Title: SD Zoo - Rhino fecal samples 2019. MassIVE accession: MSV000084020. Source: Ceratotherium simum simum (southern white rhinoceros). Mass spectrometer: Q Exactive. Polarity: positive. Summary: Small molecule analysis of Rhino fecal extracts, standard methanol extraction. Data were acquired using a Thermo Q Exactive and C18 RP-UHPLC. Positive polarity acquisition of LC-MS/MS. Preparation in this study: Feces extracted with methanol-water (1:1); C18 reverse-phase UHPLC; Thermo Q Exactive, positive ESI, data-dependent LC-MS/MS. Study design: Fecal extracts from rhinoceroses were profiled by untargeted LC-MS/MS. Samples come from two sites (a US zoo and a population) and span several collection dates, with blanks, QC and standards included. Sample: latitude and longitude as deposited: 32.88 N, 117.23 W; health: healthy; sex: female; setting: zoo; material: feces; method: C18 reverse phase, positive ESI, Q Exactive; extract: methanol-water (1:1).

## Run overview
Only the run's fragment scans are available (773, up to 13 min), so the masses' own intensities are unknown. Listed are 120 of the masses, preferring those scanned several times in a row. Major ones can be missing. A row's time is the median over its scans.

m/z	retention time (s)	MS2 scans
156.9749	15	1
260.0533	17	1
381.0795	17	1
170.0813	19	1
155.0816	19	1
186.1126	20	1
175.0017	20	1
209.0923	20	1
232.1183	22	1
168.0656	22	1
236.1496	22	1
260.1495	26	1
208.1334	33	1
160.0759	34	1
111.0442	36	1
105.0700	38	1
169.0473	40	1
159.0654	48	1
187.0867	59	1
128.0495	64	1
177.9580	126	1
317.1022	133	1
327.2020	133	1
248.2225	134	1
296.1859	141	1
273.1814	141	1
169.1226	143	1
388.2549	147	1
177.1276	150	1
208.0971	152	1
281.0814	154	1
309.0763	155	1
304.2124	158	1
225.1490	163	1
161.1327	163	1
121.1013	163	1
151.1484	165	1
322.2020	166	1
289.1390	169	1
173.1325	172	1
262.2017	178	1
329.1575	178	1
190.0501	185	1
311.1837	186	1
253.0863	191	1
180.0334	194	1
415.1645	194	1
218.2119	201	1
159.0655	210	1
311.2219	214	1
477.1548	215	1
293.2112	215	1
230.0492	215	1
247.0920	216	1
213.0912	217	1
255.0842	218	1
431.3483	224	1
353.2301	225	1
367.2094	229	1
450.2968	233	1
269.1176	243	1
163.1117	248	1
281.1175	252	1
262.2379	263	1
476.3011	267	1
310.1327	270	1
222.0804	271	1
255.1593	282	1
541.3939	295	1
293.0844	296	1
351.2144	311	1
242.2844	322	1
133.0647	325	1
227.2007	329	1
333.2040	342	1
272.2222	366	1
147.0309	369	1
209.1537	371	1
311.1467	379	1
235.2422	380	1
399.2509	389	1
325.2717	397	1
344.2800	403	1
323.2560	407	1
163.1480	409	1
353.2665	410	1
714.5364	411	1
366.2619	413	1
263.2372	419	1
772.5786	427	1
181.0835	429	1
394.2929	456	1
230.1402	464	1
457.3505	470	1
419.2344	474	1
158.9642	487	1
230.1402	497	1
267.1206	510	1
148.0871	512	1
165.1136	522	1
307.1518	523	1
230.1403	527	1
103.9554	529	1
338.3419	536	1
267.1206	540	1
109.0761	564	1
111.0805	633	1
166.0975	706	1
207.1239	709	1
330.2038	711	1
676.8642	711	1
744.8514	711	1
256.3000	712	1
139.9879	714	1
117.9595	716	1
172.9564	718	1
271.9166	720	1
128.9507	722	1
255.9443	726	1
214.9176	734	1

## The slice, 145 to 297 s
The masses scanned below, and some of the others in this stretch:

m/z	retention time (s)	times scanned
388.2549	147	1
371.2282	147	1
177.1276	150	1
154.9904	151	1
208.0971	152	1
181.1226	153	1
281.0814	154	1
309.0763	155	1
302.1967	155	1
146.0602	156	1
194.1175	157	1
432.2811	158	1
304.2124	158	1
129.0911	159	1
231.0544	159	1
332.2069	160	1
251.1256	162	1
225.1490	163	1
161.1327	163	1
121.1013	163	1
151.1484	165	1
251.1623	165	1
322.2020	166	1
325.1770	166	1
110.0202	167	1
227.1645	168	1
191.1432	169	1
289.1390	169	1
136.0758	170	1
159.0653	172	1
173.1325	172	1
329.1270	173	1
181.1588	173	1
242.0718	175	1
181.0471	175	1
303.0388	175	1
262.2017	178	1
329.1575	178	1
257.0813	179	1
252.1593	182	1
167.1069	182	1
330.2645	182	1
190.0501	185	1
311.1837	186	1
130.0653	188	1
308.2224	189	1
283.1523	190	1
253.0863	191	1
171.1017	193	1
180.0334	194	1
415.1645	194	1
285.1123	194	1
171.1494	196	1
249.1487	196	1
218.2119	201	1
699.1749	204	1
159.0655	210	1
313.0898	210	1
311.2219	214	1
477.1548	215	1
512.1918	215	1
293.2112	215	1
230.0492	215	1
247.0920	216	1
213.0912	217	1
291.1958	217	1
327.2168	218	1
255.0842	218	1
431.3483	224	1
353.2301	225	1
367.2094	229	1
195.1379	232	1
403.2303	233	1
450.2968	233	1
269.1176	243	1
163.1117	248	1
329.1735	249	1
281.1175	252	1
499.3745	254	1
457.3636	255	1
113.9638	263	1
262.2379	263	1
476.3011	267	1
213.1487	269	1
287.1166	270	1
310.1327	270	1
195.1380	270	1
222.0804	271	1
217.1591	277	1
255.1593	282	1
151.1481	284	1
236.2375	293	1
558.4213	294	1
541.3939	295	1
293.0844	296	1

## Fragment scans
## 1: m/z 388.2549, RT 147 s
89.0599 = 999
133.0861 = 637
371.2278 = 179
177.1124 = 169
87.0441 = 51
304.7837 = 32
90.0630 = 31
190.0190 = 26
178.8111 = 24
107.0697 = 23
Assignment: Likely Octaethylene glycol, OCCOCCOCCOCCOCCOCCOCCOCCO (C16H34O9, [M+NH4]+). Likely class: Organooxygen compounds.
Peak formulas, by exact mass:
- m/z 371.2278 C16H35O9+
- m/z 177.1124 C8H17O4+ (*CCOCCOCCOCCO)
- m/z 133.0861 C6H13O3+ (*CCOCCOCCO)
- m/z 89.0599 C4H9O2+ (*CCOCCO)
- m/z 87.0441 C4H7O2+
Ranked candidates for C16H34O9 [M+NH4]+:
- Octaethylene glycol, OCCOCCOCCOCCOCCOCCOCCOCCO 90%
- other 10%

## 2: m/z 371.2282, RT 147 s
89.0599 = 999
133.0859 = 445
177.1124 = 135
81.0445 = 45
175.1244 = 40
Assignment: Elutes with scan 1, and the two masses fit one molecule, C16H34O9, as [M+NH4]+ there and [M+H]+ here. [M+H]+ of C16H34O9: Octaethylene glycol, OCCOCCOCCOCCOCCOCCOCCOCCO. Likely class: Organooxygen compounds.
Peak formulas, by exact mass:
- m/z 177.1124 C8H17O4+ (*CCOCCOCCOCCO)
- m/z 133.0859 C6H13O3+ (*CCOCCOCCO)
- m/z 89.0599 C4H9O2+ (*CCOCCO)
Ranked candidates for C16H34O9 [M+H]+:
- Octaethylene glycol, OCCOCCOCCOCCOCCOCCOCCOCCO 91%
- other 9%

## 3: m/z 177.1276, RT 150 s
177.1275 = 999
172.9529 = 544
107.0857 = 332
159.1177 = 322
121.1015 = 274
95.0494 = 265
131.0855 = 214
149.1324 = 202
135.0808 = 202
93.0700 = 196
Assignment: Ion formula C12H17O+; adduct and structure open.
Peak formulas, by exact mass:
- m/z 177.1275 C12H17O+ (precursor)
- m/z 159.1177 C12H15+
- m/z 149.1324 C11H17+
- m/z 135.0808 C9H11O+
- m/z 131.0855 C10H11+
- m/z 121.1015 C9H13+
- m/z 107.0857 C8H11+
- m/z 95.0494 C6H7O+
- m/z 93.0700 C7H9+

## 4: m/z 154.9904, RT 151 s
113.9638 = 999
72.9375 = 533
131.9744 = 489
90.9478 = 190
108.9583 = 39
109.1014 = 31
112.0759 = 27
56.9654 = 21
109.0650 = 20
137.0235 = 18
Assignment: Reads as inorganic or metal-containing ion.

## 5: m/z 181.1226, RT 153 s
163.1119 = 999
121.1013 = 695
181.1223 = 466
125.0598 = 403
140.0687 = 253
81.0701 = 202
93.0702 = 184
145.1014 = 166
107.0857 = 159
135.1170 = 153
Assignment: Ion C11H17O2+, likely [M+H]+ of C11H16O2; structure open.
Peak formulas, by exact mass:
- m/z 181.1223 C11H17O2+ (precursor)
- m/z 163.1119 C11H15O+
- m/z 145.1014 C11H13+
- m/z 135.1170 C10H15+
- m/z 125.0598 C7H9O2+
- m/z 121.1013 C9H13+
- m/z 107.0857 C8H11+
- m/z 93.0702 C7H9+
- m/z 81.0701 C6H9+
Ranked candidates for C11H16O2 [M+H]+:
- Dihydroactinidiolide, CC1(C)CCCC2(C)OC(=O)C=C12 30%
- 4-(4-methylpent-3-enyl)-2,3-dihydropyran-6-one, CC(C)=CCCC1=CC(=O)OCC1 5%
- other 65%

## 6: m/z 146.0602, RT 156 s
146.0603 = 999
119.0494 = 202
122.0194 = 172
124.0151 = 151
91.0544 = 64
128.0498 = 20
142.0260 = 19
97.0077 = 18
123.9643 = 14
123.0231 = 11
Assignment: Ion formula C9H8NO+; adduct and structure open.

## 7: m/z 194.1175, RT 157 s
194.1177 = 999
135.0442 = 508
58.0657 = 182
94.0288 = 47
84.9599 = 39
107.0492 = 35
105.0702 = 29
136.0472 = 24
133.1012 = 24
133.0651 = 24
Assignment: Tentatively (4-carboxyphenyl)methyl-trimethylazanium, C[N+](C)(C)Cc1ccc(C(=O)O)cc1 (C11H16NO2, [M]+).
Peak formulas, by exact mass:
- m/z 194.1177 C11H16NO2+ (precursor)
- m/z 135.0442 C8H7O2+
- m/z 133.1012 C10H13+
- m/z 133.0651 C9H9O+
- m/z 107.0492 C7H7O+
- m/z 105.0702 C8H9+
- m/z 94.0288 C5H4NO+
- m/z 58.0657 C3H8N+
Ranked candidates for C11H16NO2 [M]+:
- (4-carboxyphenyl)methyl-trimethylazanium, C[N+](C)(C)Cc1ccc(C(=O)O)cc1 55%
- (3-carboxyphenyl)methyl-trimethylazanium, C[N+](C)(C)Cc1cccc(C(=O)O)c1 6%
- other 39%

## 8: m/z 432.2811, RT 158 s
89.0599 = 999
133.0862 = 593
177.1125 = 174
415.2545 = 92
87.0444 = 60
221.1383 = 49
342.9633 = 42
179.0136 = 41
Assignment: Likely Nonaethylene glycol, OCCOCCOCCOCCOCCOCCOCCOCCOCCO (C18H38O10, [M+NH4]+). Likely class: Organooxygen compounds.
Peak formulas, by exact mass:
- m/z 415.2545 C18H39O10+
- m/z 221.1383 C10H21O5+ (*CCOCCOCCOCCOCCO)
- m/z 177.1125 C8H17O4+ (*CCOCCOCCOCCO)
- m/z 133.0862 C6H13O3+ (*CCOCCOCCO)
- m/z 89.0599 C4H9O2+ (*CCOCCO)
- m/z 87.0444 C4H7O2+
Ranked candidates for C18H38O10 [M+NH4]+:
- Nonaethylene glycol, OCCOCCOCCOCCOCCOCCOCCOCCOCCO 88%
- other 12%

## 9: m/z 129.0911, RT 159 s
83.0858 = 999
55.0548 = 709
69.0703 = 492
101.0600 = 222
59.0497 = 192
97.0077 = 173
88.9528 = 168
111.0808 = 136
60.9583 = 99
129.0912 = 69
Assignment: Ion C7H13O2+, likely [M+H]+ of C7H12O2; structure open.
Peak formulas, by exact mass:
- m/z 129.0912 C7H13O2+ (precursor)
- m/z 111.0808 C7H11O+
- m/z 101.0600 C5H9O2+
- m/z 83.0858 C6H11+
- m/z 69.0703 C5H9+
- m/z 59.0497 C3H7O+
- m/z 55.0548 C4H7+

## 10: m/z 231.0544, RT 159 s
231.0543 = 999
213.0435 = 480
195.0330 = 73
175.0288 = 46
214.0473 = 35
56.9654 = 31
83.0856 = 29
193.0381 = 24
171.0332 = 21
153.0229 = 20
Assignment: Reads as metal adduct ion.

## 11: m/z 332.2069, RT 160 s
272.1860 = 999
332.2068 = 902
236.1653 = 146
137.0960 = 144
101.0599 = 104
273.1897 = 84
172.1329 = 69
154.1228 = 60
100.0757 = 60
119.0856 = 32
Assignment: Ion C16H30NO6+, likely [M+H]+ of C16H29NO6; structure open.
Peak formulas, by exact mass:
- m/z 332.2068 C16H30NO6+ (precursor)
- m/z 272.1860 C14H26NO4+
- m/z 236.1653 C14H22NO2+
- m/z 172.1329 C9H18NO2+
- m/z 154.1228 C9H16NO+
- m/z 137.0960 C9H13O+
- m/z 101.0599 C5H9O2+
- m/z 100.0757 C5H10NO+

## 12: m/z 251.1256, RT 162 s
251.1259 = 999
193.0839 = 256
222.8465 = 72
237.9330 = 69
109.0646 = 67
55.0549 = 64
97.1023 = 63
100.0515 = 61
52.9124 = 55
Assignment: Tentative composition C12H20NaO4+. A better scan would help confirm this.
Peak formulas, by exact mass:
- m/z 251.1259 C12H20NaO4+ (precursor)
- m/z 193.0839 C9H14NaO3+
- m/z 109.0646 C7H9O+
- m/z 55.0549 C4H7+

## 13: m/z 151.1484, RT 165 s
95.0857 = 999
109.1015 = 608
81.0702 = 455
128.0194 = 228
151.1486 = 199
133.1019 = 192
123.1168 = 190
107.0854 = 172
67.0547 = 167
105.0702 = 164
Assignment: Ion formula C11H19+; adduct and structure open.
Peak formulas, by exact mass:
- m/z 151.1486 C11H19+ (precursor)
- m/z 123.1168 C9H15+
- m/z 109.1015 C8H13+
- m/z 107.0854 C8H11+
- m/z 95.0857 C7H11+
- m/z 81.0702 C6H9+
- m/z 67.0547 C5H7+

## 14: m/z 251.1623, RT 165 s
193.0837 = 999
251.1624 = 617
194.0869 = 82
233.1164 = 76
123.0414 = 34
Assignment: Ion formula C13H24NaO3+; adduct and structure open.
Peak formulas, by exact mass:
- m/z 251.1624 C13H24NaO3+ (precursor)
- m/z 193.0837 C9H14NaO3+

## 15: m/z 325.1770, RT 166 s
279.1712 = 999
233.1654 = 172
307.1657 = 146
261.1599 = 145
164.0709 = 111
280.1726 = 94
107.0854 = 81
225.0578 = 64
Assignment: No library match. Candidate ion formulas, none certain: C16H25N2O5+, score 0.79. The first would be C16H24N2O5 as [M+H]+. Under C16H25N2O5+: assigned ions: 307.1657 C16H23N2O4+, 279.1712 C15H23N2O3+, 261.1599 C15H21N2O2+, 233.1654 C14H21N2O+, 164.0709 C9H10NO2+, 107.0854 C8H11+. Mass differences fit H2O to 307.1657, CH2O2 to 279.1712, CH2O2 + H2O to 261.1599.

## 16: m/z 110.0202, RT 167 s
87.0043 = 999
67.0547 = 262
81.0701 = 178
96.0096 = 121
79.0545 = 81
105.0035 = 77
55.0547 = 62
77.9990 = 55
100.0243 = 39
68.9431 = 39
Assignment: Reads as inorganic or metal-containing ion. A better scan would help confirm this.

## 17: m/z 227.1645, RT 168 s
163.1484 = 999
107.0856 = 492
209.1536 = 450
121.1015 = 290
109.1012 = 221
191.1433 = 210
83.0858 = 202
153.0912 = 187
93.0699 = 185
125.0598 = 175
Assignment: Ion C13H23O3+, likely [M+H]+ of C13H22O3; structure open.
Peak formulas, by exact mass:
- m/z 209.1536 C13H21O2+
- m/z 191.1433 C13H19O+
- m/z 163.1484 C12H19+
- m/z 153.0912 C9H13O2+
- m/z 125.0598 C7H9O2+
- m/z 121.1015 C9H13+
- m/z 109.1012 C8H13+
- m/z 107.0856 C8H11+
- m/z 93.0699 C7H9+
- m/z 83.0858 C6H11+

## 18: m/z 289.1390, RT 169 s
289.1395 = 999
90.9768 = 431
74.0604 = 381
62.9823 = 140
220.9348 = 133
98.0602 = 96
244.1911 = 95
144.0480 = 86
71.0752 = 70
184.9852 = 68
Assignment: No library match. No confident formula. Fragments with one fitting formula: 98.0602 C5H8NO+, 74.0604 C3H8NO+.

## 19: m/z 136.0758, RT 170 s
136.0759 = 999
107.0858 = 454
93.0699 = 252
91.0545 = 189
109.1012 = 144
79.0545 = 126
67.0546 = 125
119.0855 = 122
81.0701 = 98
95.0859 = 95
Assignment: Ion formula C8H10NO+; adduct and structure open.
Peak formulas, by exact mass:
- m/z 136.0759 C8H10NO+ (precursor)
- m/z 93.0699 C7H9+
- m/z 91.0545 C7H7+
- m/z 81.0701 C6H9+
- m/z 79.0545 C6H7+
- m/z 67.0546 C5H7+

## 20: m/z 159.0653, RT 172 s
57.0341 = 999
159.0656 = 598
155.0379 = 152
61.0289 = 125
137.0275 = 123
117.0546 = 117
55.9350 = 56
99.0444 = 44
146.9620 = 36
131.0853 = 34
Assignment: Tentative composition C7H11O4+.
Peak formulas, by exact mass:
- m/z 159.0656 C7H11O4+ (precursor)
- m/z 117.0546 C5H9O3+
- m/z 99.0444 C5H7O2+
- m/z 61.0289 C2H5O2+
- m/z 57.0341 C3H5O+
Ranked candidates:
- (3-acetyloxy-2-hydroxypropyl) acetate, CC(=O)OCC(O)COC(C)=O as [M+H-H2O]+ 26%
- Glyceryl diacetate, CC(=O)OCC(CO)OC(C)=O as [M+H-H2O]+ 25%
- 2-acetyloxyprop-1-enyl acetate, CC(=O)OC=C(C)OC(C)=O as [M+H]+ 5%
- [(E)-3-acetyloxyprop-2-enyl] acetate, CC(=O)OC=CCOC(C)=O as [M+H]+ 3%
- other 41%

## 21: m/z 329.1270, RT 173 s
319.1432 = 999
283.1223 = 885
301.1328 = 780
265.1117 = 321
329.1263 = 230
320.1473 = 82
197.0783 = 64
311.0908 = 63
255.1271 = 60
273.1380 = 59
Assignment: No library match. No confident formula. Mass differences fit CO to 301.1328, CH2O2 to 283.1223, CH2O2 + H2O to 265.1117.

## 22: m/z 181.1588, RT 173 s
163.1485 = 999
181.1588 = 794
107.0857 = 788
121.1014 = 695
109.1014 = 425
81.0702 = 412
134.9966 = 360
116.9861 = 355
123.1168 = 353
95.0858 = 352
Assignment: Ion formula C12H21O+; adduct and structure open.
Peak formulas, by exact mass:
- m/z 181.1588 C12H21O+ (precursor)
- m/z 163.1485 C12H19+
- m/z 123.1168 C9H15+
- m/z 121.1014 C9H13+
- m/z 109.1014 C8H13+
- m/z 107.0857 C8H11+
- m/z 95.0858 C7H11+
- m/z 81.0702 C6H9+

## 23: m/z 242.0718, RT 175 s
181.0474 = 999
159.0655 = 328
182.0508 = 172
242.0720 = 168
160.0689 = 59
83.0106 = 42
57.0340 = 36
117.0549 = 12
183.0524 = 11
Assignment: Likely triacetin, CC(=O)OCC(COC(C)=O)OC(C)=O (C9H14O6, [M+Na]+). The selected precursor is its M+1 isotope peak.

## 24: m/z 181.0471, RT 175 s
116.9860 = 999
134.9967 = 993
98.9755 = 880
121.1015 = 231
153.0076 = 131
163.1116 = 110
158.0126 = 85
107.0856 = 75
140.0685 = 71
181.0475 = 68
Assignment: Tentative composition C7H10NaO4+. This ion alone may not settle the call. Much of the strong signal is not assigned to this ion.

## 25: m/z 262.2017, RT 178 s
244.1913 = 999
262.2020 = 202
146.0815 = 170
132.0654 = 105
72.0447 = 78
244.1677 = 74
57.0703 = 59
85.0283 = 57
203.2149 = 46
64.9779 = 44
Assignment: Ion C13H28NO4+, likely [M+H]+ of C13H27NO4; structure open.
Peak formulas, by exact mass:
- m/z 262.2020 C13H28NO4+ (precursor)
- m/z 244.1913 C13H26NO3+
- m/z 146.0815 C6H12NO3+
- m/z 132.0654 C5H10NO3+
- m/z 85.0283 C4H5O2+
- m/z 72.0447 C3H6NO+
- m/z 57.0703 C4H9+

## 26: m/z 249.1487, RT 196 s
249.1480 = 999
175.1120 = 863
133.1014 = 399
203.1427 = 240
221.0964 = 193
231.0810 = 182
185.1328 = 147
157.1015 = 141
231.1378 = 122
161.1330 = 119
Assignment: Ion C15H21O3+, likely [M+H]+ of C15H20O3; structure open.
Peak formulas, by exact mass:
- m/z 249.1480 C15H21O3+ (precursor)
- m/z 231.1378 C15H19O2+
- m/z 203.1427 C14H19O+
- m/z 185.1328 C14H17+
- m/z 175.1120 C12H15O+
- m/z 161.1330 C12H17+
- m/z 157.1015 C12H13+
- m/z 133.1014 C10H13+
Ranked candidates for C15H20O3 [M+H]+:
- Terrecyclic Acid, C=C1C(=O)CC2C3CCC(C(=O)O)C12CC3(C)C 10%
- CC1=C2CC3OC3(C)C2CC2C(C1)OC(=O)C2C 7%
- other 83%

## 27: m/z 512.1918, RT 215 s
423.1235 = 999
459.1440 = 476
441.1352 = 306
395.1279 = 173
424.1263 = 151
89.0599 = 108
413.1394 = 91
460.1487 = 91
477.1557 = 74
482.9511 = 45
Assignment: Precursor ion composition C27H30NO9+; no structure assigned.
Peak formulas, by exact mass:
- m/z 477.1557 C27H25O8+
- m/z 459.1440 C27H23O7+
- m/z 441.1352 C27H21O6+
- m/z 423.1235 C27H19O5+
- m/z 413.1394 C26H21O5+
- m/z 395.1279 C26H19O4+
- m/z 89.0599 C4H9O2+

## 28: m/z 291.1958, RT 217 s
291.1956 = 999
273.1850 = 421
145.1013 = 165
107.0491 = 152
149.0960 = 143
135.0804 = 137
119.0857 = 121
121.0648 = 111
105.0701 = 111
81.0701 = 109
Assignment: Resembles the [M+H-H2O]+ spectrum of Prostaglandin A1 (CCCCCC(O)C=CC1C=CC(=O)C1CCCCCCC(=O)O, m/z 319.2268); the precursor differs by -C2H4. That gives C18H27O3+. The formula is firmer than the structure.
Peak formulas, by exact mass:
- m/z 291.1956 C18H27O3+ (precursor)
- m/z 273.1850 C18H25O2+
- m/z 145.1013 C11H13+
- m/z 135.0804 C9H11O+
- m/z 121.0648 C8H9O+
- m/z 119.0857 C9H11+
- m/z 107.0491 C7H7O+
- m/z 105.0701 C8H9+
- m/z 81.0701 C6H9+

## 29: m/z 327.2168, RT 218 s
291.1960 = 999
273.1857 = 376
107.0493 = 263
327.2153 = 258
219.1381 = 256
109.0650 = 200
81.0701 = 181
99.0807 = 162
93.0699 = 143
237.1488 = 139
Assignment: Ion C18H31O5+, likely [M+H]+ of C18H30O5; structure open.
Peak formulas, by exact mass:
- m/z 327.2153 C18H31O5+ (precursor)
- m/z 291.1960 C18H27O3+
- m/z 273.1857 C18H25O2+
- m/z 237.1488 C14H21O3+
- m/z 109.0650 C7H9O+
- m/z 107.0493 C7H7O+
- m/z 99.0807 C6H11O+
- m/z 93.0699 C7H9+
- m/z 81.0701 C6H9+

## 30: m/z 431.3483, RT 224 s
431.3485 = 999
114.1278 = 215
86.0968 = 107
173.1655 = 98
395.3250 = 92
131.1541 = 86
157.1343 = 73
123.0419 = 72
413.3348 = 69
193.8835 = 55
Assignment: Tentative composition C23H47N2O5+.
Peak formulas, by exact mass:
- m/z 431.3485 C23H47N2O5+ (precursor)
- m/z 173.1655 C9H21N2O+
- m/z 157.1343 C8H17N2O+
- m/z 131.1541 C7H19N2+
- m/z 114.1278 C7H16N+
- m/z 86.0968 C5H12N+

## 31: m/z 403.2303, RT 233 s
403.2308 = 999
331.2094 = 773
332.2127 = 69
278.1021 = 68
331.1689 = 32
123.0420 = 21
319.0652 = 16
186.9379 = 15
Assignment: Ion C18H36NaO8+, likely [M+Na]+ of C18H36O8; structure open.
Peak formulas, by exact mass:
- m/z 403.2308 C18H36NaO8+ (precursor)
- m/z 331.2094 C15H32NaO6+
Ranked candidates for C18H36O8 [M+Na]+:
- CCC(C)COCCOCCOCCOCCOCCOCCC(=O)O 24%
- CC(O)COC(C)COC(C)COC(C)COC(C)COCCC(=O)O 23%
- CCCCCOCCOCCOCCOCCOCCOCCC(=O)O 4%
- other 49%

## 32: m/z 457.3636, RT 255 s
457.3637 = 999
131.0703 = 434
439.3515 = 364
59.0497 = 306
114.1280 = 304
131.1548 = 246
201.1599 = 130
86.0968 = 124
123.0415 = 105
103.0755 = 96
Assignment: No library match. No confident formula. Fragments with one fitting formula: 131.1548 C7H19N2+, 131.0703 C6H11O3+, 114.1280 C7H16N+, 103.0755 C5H11O2+, 86.0968 C5H12N+, 59.0497 C3H7O+. Possible markers: 86.0968 (leucine or isoleucine immonium).

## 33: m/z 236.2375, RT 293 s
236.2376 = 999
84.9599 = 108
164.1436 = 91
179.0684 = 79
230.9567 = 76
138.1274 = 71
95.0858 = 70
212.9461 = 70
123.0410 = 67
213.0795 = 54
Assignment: Tentative composition C16H30N+. A better scan would help confirm this.

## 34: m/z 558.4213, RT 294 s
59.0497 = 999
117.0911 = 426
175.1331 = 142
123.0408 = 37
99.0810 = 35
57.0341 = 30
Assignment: [M+NH4]+ of C27H56O10: PPG (9), CC(O)COC(C)COC(C)COC(C)COC(C)COC(C)COC(C)COC(C)COC(C)CO. Likely class: Organooxygen compounds.
Peak formulas, by exact mass:
- m/z 175.1331 C9H19O3+
- m/z 117.0911 C6H13O2+
- m/z 59.0497 C3H7O+
Ranked candidates for C27H56O10 [M+NH4]+:
- PPG (9), CC(O)COC(C)COC(C)COC(C)COC(C)COC(C)COC(C)COC(C)COC(C)CO 97%
- other 3%

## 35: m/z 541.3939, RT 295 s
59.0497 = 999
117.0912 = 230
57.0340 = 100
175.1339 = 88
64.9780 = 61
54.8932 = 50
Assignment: Elutes with scan 34, and together they fit one molecule, C27H56O10, as [M+NH4]+ there and [M+H]+ here. Tentatively PPG (9), CC(O)COC(C)COC(C)COC(C)COC(C)COC(C)COC(C)COC(C)COC(C)CO (C27H56O10, [M+H]+). Likely class: Organooxygen compounds.
Peak formulas, by exact mass:
- m/z 175.1339 C9H19O3+
- m/z 117.0912 C6H13O2+
- m/z 59.0497 C3H7O+
- m/z 57.0340 C3H5O+
Ranked candidates for C27H56O10 [M+H]+:
- PPG (9), CC(O)COC(C)COC(C)COC(C)COC(C)COC(C)COC(C)COC(C)COC(C)CO 70%
- other 30%

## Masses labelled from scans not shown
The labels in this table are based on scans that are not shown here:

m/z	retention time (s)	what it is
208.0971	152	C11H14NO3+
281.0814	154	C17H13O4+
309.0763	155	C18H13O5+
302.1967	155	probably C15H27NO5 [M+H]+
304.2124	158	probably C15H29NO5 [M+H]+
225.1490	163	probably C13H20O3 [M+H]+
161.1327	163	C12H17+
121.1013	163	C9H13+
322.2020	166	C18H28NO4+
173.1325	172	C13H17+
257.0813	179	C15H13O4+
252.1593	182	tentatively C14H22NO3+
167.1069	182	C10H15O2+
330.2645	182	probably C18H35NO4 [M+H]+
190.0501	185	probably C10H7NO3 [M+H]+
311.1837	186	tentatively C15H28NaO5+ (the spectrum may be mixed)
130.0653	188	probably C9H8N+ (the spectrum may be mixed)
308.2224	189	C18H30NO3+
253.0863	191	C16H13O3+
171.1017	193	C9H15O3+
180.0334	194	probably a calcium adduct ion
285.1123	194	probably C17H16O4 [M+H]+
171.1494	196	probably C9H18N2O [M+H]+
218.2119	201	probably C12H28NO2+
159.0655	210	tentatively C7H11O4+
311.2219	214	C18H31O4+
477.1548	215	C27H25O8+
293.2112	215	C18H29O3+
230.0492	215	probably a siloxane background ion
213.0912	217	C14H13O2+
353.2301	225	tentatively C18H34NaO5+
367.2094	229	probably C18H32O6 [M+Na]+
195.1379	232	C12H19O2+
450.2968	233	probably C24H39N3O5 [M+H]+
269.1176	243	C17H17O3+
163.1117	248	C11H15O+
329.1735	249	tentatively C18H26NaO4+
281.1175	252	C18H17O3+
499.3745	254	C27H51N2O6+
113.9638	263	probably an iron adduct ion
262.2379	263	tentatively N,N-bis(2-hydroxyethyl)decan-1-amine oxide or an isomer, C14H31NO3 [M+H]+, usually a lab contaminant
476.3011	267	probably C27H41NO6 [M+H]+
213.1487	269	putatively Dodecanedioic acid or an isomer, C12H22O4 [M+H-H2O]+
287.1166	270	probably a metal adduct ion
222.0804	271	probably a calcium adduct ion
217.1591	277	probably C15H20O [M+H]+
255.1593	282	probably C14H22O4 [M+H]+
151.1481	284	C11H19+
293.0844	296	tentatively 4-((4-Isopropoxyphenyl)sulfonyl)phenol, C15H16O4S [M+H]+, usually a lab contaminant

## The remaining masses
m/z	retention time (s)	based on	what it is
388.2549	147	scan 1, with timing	probably [M+NH4]+ of the molecule that gives 371.2282 (Octaethylene glycol), usually a lab contaminant
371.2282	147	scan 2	Octaethylene glycol, C16H34O9 [M+H]+, usually a lab contaminant
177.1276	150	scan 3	C12H17O+
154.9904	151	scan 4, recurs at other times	probably an inorganic or metal-containing ion (perhaps background, or a peak's tail)
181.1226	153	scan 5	probably C11H16O2 [M+H]+
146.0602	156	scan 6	probably C9H8NO+
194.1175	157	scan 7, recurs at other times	tentatively (4-carboxyphenyl)methyl-trimethylazanium, C11H16NO2 [M]+, usually a lab contaminant (perhaps background, or a peak's tail)
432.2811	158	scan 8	likely Nonaethylene glycol, C18H38O10 [M+NH4]+, usually a lab contaminant
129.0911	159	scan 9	probably C7H12O2 [M+H]+
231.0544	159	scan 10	probably a metal adduct ion
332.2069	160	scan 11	probably C16H29NO6 [M+H]+
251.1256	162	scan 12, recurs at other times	tentatively C12H20NaO4+ (perhaps background, or a peak's tail)
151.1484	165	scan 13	C11H19+
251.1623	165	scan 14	C13H24NaO3+
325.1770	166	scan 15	unknown
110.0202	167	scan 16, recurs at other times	probably an inorganic or metal-containing ion (perhaps background, or a peak's tail)
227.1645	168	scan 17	probably C13H22O3 [M+H]+
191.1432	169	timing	probably [M+H-2H2O]+ of the molecule that gives 227.1645 (C13H22O3)
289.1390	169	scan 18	unknown
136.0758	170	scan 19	C8H10NO+
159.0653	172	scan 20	tentatively C7H11O4+
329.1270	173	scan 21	unknown
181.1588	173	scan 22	C12H21O+
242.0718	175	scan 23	perhaps an isotope peak of C9H14NaO6+
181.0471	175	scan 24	tentatively C7H10NaO4+ (the spectrum may be mixed)
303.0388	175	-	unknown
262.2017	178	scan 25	probably C13H27NO4 [M+H]+
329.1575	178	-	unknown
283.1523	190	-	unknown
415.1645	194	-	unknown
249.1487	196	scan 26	probably C15H20O3 [M+H]+
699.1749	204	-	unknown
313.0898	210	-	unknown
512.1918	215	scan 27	C27H30NO9+
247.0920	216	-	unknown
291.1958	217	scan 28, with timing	probably [M+H-2H2O]+ of the molecule that gives 327.2168 (C18H30O5)
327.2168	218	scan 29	probably C18H30O5 [M+H]+
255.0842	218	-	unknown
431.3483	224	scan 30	tentatively C23H47N2O5+
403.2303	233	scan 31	probably C18H36O8 [M+Na]+
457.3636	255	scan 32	unknown
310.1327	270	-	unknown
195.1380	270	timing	probably [M+H-2H2O]+ of the molecule that gives 213.1487 (putatively Dodecanedioic acid or an isomer)
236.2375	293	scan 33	tentatively C16H30N+
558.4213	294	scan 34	PPG (9), C27H56O10 [M+NH4]+, usually a lab contaminant
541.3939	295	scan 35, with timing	probably [M+H]+ of the molecule that gives 558.4213 (PPG (9)), usually a lab contaminant

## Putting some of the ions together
- At 147 s, 2 masses probably come from one molecule, Octaethylene glycol (C16H34O9), usually a lab contaminant: 371.2282 [M+H]+ and 388.2549 [M+NH4]+.
- At 168 s, 2 masses probably come from one molecule, C13H22O3: 227.1645 [M+H]+ and 191.1432 [M+H-2H2O]+.
- At 218 s, 2 masses probably come from one molecule, C18H30O5: 327.2168 [M+H]+ and 291.1958 [M+H-2H2O]+.
- At 269 s, 2 masses probably come from one molecule, putatively Dodecanedioic acid or an isomer (C12H22O4): 213.1487 [M+H-H2O]+ and 195.1380 [M+H-2H2O]+.
- At 294 s, 2 masses probably come from one molecule, PPG (9) (C27H56O10), usually a lab contaminant: 558.4213 [M+NH4]+ and 541.3939 [M+H]+.